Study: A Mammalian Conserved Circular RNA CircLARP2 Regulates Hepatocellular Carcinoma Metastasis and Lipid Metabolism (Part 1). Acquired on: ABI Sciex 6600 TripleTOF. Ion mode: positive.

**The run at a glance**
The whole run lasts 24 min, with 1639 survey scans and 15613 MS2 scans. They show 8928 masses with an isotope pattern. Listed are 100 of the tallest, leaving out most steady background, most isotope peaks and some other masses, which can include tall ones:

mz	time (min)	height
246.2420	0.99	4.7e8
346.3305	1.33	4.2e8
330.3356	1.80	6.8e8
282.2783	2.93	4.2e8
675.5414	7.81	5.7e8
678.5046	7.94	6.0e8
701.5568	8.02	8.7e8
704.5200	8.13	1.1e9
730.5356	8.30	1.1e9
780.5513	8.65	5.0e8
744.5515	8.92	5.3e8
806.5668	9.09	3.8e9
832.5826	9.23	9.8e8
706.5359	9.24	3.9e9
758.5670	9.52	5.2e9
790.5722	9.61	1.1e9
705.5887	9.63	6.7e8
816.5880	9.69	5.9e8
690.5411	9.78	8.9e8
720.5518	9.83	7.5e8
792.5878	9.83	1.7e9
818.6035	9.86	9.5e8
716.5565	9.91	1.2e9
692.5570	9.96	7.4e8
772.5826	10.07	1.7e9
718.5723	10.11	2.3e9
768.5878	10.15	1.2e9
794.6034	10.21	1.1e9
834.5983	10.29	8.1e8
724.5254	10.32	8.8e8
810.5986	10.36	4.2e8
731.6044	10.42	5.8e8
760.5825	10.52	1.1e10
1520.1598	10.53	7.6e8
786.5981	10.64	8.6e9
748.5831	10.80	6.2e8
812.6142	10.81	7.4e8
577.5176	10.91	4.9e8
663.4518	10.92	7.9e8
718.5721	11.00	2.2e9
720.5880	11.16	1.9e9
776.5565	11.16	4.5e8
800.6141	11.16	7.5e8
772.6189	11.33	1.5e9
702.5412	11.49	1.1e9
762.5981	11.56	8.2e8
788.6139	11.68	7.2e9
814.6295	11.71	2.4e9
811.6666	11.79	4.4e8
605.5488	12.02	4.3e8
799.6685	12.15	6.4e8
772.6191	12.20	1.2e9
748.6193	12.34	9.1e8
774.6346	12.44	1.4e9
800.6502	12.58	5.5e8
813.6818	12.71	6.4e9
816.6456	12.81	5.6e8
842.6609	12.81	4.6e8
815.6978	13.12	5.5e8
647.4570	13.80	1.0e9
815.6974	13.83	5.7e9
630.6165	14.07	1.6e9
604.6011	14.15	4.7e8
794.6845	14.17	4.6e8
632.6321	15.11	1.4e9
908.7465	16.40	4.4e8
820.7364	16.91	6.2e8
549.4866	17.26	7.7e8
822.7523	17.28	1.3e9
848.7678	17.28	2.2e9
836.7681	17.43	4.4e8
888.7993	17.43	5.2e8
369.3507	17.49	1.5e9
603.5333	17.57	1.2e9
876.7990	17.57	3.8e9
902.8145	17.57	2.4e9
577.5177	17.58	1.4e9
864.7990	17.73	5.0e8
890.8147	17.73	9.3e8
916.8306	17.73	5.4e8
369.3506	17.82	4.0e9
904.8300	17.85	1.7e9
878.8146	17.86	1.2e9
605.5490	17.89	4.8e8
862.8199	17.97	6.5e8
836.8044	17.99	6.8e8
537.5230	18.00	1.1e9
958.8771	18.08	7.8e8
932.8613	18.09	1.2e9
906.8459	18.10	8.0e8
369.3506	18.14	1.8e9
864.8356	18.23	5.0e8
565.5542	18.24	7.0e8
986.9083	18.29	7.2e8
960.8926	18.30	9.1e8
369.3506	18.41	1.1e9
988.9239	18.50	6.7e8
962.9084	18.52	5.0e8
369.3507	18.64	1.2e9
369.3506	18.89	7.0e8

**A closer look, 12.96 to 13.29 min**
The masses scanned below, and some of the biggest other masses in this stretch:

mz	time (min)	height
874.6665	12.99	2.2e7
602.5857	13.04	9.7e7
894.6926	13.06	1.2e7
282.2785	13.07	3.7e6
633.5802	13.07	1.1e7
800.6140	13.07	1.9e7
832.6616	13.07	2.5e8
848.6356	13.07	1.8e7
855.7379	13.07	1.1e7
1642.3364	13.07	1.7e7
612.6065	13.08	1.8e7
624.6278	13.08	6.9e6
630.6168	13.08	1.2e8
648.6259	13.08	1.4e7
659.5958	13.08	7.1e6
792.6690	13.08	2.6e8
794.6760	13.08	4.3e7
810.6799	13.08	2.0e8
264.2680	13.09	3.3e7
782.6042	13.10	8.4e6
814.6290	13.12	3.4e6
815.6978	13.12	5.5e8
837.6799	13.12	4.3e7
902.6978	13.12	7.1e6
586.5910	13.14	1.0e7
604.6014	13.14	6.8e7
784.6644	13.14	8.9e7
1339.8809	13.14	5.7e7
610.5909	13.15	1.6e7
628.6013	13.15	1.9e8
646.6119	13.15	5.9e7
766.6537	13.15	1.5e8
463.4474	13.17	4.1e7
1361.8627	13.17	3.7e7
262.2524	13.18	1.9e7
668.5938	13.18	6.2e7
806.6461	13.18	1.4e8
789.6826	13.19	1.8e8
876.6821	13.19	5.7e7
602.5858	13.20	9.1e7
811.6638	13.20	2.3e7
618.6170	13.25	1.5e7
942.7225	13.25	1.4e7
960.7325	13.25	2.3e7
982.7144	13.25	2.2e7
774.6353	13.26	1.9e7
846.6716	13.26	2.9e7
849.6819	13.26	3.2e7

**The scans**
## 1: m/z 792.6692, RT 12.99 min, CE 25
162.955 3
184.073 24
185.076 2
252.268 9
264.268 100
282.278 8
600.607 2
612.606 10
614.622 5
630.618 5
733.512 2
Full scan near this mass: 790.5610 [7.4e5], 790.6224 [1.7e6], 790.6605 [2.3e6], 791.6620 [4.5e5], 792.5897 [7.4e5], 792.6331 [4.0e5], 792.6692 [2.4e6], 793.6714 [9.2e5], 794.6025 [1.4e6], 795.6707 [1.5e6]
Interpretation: Probably HexCer 42:2;O2, C48H91NO8, as [M+H-H2O]+.
Assigned peaks:
- 252.268 C17H34N+
- 264.268 C18H34N+
- 282.278 C18H36NO+
- 614.622 C42H80NO+
- 630.618 C42H80NO2+

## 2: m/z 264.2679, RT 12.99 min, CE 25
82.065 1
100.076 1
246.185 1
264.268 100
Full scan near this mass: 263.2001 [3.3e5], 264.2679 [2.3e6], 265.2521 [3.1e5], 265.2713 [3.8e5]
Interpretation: Best ion formula, uncertain: C18H34N+. May be an in-source fragment.

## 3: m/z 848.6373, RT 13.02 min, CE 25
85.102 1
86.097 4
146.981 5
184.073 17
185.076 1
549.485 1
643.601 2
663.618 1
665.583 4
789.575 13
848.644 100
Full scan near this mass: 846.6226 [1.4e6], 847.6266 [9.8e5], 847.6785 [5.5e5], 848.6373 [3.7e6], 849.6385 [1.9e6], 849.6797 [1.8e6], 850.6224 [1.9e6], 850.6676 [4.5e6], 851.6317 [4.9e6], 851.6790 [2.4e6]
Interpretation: By mass alone: 86.097 C5H12N+, 85.102 C6H13+. No formula scored well. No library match.

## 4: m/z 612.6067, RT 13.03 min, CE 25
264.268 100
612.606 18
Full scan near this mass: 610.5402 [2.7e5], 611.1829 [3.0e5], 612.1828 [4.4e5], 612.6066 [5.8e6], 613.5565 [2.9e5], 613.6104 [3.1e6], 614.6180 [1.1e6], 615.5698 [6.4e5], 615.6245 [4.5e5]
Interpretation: Tentatively the lipid Cer 42:2;O2 (C42H81NO3, [M+H-2H2O]+). This ion alone may not settle the call.
Assigned peaks:
- 264.268 C18H34N+
- 612.606 C42H78NO+ precursor

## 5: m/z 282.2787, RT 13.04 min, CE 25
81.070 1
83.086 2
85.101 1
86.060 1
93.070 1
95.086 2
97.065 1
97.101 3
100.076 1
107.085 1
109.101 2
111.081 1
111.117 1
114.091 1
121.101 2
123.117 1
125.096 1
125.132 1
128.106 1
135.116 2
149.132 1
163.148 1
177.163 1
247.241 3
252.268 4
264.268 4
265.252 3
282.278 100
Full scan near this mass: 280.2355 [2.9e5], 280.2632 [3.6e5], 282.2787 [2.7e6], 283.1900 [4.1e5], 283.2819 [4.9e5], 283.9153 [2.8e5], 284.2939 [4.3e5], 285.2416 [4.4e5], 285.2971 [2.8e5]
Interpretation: Ion formula C18H36NO+; adduct and structure open. May be an in-source fragment.
Assigned peaks:
- 81.070 C6H9+
- 83.086 C6H11+
- 85.101 C6H13+
- 86.060 C4H8NO+
- 93.070 C7H9+
- 95.086 C7H11+
- 97.065 C6H9O+
- 97.101 C7H13+
- 100.076 C5H10NO+
- 107.085 C8H11+
- 109.101 C8H13+
- 111.081 C7H11O+
- 111.117 C8H15+
- 114.091 C6H12NO+
- 121.101 C9H13+
- 123.117 C9H15+
- 125.096 C8H13O+
- 125.132 C9H17+
- 128.106 C7H14NO+
- 135.116 C10H15+
- 149.132 C11H17+
- 247.241 C18H31+ (loss of H2O + NH3)
- 252.268 C17H34N+ (loss of CH2O)
- 265.252 C18H33O+ (loss of NH3)
- 282.278 C18H36NO+ precursor

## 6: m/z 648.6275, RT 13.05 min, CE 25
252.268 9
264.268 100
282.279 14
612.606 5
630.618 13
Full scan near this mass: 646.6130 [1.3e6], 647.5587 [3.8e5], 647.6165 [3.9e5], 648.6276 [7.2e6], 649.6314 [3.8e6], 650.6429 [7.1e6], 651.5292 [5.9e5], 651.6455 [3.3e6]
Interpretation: Comes out with scan 4, and together they fit one molecule, C42H81NO3, as [M+H-2H2O]+ there and [M+H]+ here. Fragments are those of a ceramide. Mass fits Cer 18:1;O2/24:1, C42H81NO3, as [M+H]+.
Assigned peaks:
- 252.268 C17H34N+
- 264.268 C18H34N+
- 282.279 C18H36NO+
- 630.618 C42H80NO2+ (loss of H2O)

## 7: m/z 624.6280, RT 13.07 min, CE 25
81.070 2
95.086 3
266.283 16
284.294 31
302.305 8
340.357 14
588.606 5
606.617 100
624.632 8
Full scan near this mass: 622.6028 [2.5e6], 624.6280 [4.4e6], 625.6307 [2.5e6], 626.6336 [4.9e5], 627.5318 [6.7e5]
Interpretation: Ion formula C40H82NO3+; adduct and structure open.

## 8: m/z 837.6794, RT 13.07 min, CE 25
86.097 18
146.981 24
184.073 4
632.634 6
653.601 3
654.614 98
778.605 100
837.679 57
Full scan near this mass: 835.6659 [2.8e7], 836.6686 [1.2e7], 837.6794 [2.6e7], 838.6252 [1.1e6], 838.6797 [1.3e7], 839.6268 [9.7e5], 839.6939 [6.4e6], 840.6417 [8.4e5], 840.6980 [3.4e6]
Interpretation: Ion formula C47H95N2NaO6P+; adduct and structure open.

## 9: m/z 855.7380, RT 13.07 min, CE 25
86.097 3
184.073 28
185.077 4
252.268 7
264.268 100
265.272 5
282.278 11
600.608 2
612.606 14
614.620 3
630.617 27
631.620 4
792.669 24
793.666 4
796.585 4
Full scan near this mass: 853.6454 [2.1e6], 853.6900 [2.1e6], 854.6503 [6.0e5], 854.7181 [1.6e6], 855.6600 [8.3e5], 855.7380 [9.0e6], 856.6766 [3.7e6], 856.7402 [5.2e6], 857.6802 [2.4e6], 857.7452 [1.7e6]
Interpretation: C50H99N2O8+; most likely C50H95NO8 as [M+NH4]+. No structure assigned. Likely class: Sphingolipids.
Assigned peaks:
- 252.268 C17H34N+
- 264.268 C18H34N+
- 282.278 C18H36NO+
- 792.669 C48H90NO7+
- 793.666 C47H89N2O7+

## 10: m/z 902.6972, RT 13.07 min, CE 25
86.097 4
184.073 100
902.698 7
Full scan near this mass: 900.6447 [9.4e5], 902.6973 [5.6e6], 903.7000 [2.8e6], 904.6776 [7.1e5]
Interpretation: Probably PC O-46:7, C54H96NO7P, as [M+H]+.
Assigned peaks:
- 86.097 C5H12N+
- 184.073 C5H15NO4P+
- 902.698 C54H97NO7P+ precursor

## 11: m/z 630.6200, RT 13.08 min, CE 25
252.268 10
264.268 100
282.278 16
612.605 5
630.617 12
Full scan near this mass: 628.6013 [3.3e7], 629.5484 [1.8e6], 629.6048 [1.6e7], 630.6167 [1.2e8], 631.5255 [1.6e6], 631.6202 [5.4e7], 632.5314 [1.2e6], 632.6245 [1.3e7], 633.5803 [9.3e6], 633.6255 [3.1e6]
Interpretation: Comes out with scan 6, and together they fit one molecule, C42H81NO3, as [M+H]+ there and [M+H-H2O]+ here. The ion is then C42H80NO2+.
Assigned peaks:
- 252.268 C17H34N+
- 264.268 C18H34N+
- 282.278 C18H36NO+
- 630.617 C42H80NO2+ precursor

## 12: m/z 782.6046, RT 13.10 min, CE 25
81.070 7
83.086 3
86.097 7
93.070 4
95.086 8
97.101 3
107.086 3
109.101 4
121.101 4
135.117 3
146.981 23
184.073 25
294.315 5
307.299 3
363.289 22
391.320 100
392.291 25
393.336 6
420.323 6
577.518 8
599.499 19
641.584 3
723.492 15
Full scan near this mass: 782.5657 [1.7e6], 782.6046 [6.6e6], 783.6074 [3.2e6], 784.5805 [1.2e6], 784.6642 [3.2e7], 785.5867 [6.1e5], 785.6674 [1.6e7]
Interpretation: Ion formula C45H85NO7P+; adduct and structure open.

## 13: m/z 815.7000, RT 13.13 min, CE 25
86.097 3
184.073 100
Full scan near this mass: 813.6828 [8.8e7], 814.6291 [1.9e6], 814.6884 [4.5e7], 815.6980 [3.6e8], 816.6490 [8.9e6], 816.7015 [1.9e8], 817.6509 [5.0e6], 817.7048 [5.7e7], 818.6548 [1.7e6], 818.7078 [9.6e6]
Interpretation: [M+H]+ of SM 42:1;O2, C47H95N2O6P.
Assigned peaks:
- 184.073 C5H15NO4P+

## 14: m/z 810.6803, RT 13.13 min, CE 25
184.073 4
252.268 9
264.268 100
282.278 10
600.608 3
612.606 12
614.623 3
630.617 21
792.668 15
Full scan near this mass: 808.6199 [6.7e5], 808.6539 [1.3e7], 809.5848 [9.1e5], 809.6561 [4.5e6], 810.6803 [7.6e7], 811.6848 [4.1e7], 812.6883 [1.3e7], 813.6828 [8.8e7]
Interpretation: Appears at about the same time as scan 1, and together they fit one molecule, C48H91NO8, as [M+H-H2O]+ there and [M+H]+ here. HexCer 18:1;O2/24:1, C48H91NO8, [M+H]+; hexosylceramide by its class-specific fragments. Double-bond positions are not determined.
Assigned peaks:
- 252.268 C17H34N+
- 264.268 C18H34N+
- 282.278 C18H36NO+
- 612.606 C42H78NO+
- 630.617 C42H80NO2+

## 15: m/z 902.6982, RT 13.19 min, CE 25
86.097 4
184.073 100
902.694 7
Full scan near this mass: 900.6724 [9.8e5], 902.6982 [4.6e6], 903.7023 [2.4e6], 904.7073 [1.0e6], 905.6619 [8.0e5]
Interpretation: C54H97NO7P+; most likely C54H96NO7P as [M+H]+. No structure assigned.
Assigned peaks:
- 86.097 C5H12N+
- 184.073 C5H15NO4P+
- 902.694 C54H97NO7P+ precursor

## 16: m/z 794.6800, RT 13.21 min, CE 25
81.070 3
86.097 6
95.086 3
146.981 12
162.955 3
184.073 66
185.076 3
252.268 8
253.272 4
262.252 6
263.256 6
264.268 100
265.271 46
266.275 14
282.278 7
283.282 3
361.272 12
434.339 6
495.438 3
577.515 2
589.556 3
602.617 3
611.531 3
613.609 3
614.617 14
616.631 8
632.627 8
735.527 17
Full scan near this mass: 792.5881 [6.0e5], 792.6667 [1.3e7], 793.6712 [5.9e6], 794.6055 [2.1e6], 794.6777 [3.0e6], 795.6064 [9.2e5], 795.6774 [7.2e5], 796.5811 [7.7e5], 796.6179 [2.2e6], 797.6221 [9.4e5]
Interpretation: Precursor loses C6H12O6 to 614.617. By mass alone: 86.097 C5H12N+. No formula scored well. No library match.

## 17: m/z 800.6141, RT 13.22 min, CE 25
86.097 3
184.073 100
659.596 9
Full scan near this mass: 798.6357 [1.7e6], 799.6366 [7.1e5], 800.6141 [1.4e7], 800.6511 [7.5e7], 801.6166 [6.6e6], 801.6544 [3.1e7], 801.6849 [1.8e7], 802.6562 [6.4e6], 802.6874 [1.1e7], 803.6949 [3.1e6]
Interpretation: Ion formula C45H87NO8P+; adduct and structure open.
Assigned peaks:
- 184.073 C5H15NO4P+
- 659.596 C43H79O4+

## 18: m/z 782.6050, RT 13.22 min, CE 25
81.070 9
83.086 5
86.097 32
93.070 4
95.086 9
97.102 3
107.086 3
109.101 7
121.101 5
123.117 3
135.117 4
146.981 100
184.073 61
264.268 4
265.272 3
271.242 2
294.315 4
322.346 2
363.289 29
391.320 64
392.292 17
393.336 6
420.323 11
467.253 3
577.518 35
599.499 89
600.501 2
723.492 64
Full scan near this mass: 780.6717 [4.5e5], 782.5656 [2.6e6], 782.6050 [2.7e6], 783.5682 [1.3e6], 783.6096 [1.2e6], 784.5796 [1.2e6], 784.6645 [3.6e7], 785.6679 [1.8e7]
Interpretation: Best ion formula, uncertain: C45H85NO7P+.

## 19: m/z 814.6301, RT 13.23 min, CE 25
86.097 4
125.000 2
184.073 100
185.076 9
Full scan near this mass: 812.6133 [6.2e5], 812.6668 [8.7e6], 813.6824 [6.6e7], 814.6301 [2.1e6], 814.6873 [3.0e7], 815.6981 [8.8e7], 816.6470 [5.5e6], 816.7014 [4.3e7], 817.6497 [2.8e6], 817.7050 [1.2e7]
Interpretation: C46H89NO8P+; most likely C46H88NO8P as [M+H]+. No structure assigned.
Assigned peaks:
- 184.073 C5H15NO4P+

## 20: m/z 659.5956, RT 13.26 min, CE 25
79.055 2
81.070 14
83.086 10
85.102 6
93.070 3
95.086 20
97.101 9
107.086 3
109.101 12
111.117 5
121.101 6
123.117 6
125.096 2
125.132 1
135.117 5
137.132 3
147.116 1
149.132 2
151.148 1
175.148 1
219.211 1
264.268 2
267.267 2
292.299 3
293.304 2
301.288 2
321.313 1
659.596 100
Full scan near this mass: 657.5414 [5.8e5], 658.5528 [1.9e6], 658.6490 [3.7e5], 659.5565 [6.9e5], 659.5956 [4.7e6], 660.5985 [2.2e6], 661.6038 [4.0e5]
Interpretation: Best ion formula, uncertain: C43H79O4+.
Assigned peaks:
- 79.055 C6H7+
- 81.070 C6H9+
- 83.086 C6H11+
- 85.102 C6H13+
- 93.070 C7H9+
- 95.086 C7H11+
- 97.101 C7H13+
- 107.086 C8H11+
- 109.101 C8H13+
- 111.117 C8H15+
- 121.101 C9H13+
- 123.117 C9H15+
- 125.096 C8H13O+
- 125.132 C9H17+
- 135.117 C10H15+
- 137.132 C10H17+
- 147.116 C11H15+
- 149.132 C11H17+
- 151.148 C11H19+
- 175.148 C13H19+
- 219.211 C16H27+
- 659.596 C43H79O4+ precursor

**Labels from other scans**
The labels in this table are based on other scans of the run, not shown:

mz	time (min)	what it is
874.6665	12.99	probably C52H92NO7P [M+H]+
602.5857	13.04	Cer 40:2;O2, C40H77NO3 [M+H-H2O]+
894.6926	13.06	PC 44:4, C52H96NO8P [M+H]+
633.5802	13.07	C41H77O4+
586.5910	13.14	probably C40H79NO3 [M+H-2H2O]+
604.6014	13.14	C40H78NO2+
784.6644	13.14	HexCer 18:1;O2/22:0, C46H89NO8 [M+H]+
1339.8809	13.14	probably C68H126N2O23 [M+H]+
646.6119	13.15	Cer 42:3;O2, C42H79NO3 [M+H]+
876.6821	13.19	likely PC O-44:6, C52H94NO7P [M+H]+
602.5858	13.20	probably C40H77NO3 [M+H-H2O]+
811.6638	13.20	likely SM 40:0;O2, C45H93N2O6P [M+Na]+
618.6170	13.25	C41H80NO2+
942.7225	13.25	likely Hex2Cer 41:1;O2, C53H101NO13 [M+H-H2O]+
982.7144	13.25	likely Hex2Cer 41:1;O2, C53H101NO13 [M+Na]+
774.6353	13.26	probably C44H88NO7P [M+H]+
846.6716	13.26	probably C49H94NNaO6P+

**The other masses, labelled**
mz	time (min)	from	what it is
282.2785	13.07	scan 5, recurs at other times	C18H36NO+ (perhaps background, or a peak's tail)
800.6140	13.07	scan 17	C45H87NO8P+
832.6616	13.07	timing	probably [M+Na]+ of the molecule that gives 810.6799 (HexCer 18:1;O2/24:1)
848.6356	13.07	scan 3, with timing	probably [M+K]+ of the molecule that gives 810.6799 (HexCer 18:1;O2/24:1)
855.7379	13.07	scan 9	probably C50H95NO8 [M+NH4]+
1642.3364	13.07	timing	probably [2M+Na]+ of the molecule that gives 810.6799 (HexCer 18:1;O2/24:1)
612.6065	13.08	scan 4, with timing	tentatively Cer 42:2;O2, C42H81NO3 [M+H-2H2O]+, though it may just be an in-source fragment of the molecule that gives 810.6799 (HexCer 18:1;O2/24:1)
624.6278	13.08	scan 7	probably C40H82NO3+
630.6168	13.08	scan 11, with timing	C42H80NO2+, probably an in-source fragment of the molecule that gives 810.6799 (HexCer 18:1;O2/24:1)
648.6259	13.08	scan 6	Cer 18:1;O2/24:1, C42H81NO3 [M+H]+
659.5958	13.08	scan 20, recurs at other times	tentatively C43H79O4+ (perhaps background, or a peak's tail)
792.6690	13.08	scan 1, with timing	probably [M+H-H2O]+ of the molecule that gives 810.6799 (HexCer 18:1;O2/24:1)
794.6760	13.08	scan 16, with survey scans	probably an isotope peak of 792.6690
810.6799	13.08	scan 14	HexCer 18:1;O2/24:1, C48H91NO8 [M+H]+
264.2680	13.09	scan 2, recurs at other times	tentatively C18H34N+ (perhaps background, or a peak's tail)
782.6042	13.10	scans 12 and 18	probably C45H85NO7P+
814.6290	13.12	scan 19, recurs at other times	probably C46H88NO8P [M+H]+ (perhaps background, or a peak's tail)
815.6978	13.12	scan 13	SM 42:1;O2, C47H95N2O6P [M+H]+
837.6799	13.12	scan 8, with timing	probably [M+Na]+ of the molecule that gives 815.6978 (SM 42:1;O2)
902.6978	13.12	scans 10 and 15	likely PC O-46:7, C54H96NO7P [M+H]+
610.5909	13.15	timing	probably [M+H-2H2O]+ of the molecule that gives 646.6119 (Cer 42:3;O2)
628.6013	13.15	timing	probably [M+H-H2O]+ of the molecule that gives 646.6119 (Cer 42:3;O2)
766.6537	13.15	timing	probably [M+H-H2O]+ of the molecule that gives 784.6644 (HexCer 18:1;O2/22:0)
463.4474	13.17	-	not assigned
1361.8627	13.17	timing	probably [M+Na]+ of the molecule that gives 1339.8809 (C68H126N2O23)
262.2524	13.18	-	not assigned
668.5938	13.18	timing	probably [M+Na]+ of the molecule that gives 646.6119 (Cer 42:3;O2)
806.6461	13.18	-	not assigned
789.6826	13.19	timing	probably [M+H]+ of the molecule that gives 811.6638 (likely SM 40:0;O2)
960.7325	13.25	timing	probably [M+H]+ of the molecule that gives 982.7144 (likely Hex2Cer 41:1;O2)
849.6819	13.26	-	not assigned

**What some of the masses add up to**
- At 13.08 min, 6 masses probably come from one molecule, HexCer 18:1;O2/24:1 (C48H91NO8): 810.6799 [M+H]+, 832.6616 [M+Na]+, 848.6356 [M+K]+, 792.6690 [M+H-H2O]+, 1642.3364 [2M+Na]+ and 630.6168 fragment.
- At 13.12 min, 2 masses probably come from one molecule, SM 42:1;O2 (C47H95N2O6P): 815.6978 [M+H]+ and 837.6799 [M+Na]+.
- At 13.14 min, 2 masses probably come from one molecule, HexCer 18:1;O2/22:0 (C46H89NO8): 784.6644 [M+H]+ and 766.6537 [M+H-H2O]+.
- At 13.14 min, 2 masses probably come from one molecule, C68H126N2O23: 1339.8809 [M+H]+ and 1361.8627 [M+Na]+.
- At 13.15 min, 4 masses probably come from one molecule, Cer 42:3;O2 (C42H79NO3): 646.6119 [M+H]+, 668.5938 [M+Na]+, 628.6013 [M+H-H2O]+ and 610.5909 [M+H-2H2O]+.
- At 13.20 min, 2 masses probably come from one molecule, likely SM 40:0;O2 (C45H93N2O6P): 811.6638 [M+Na]+ and 789.6826 [M+H]+.
- At 13.25 min, 2 masses probably come from one molecule, likely Hex2Cer 41:1;O2 (C53H101NO13): 982.7144 [M+Na]+ and 960.7325 [M+H]+.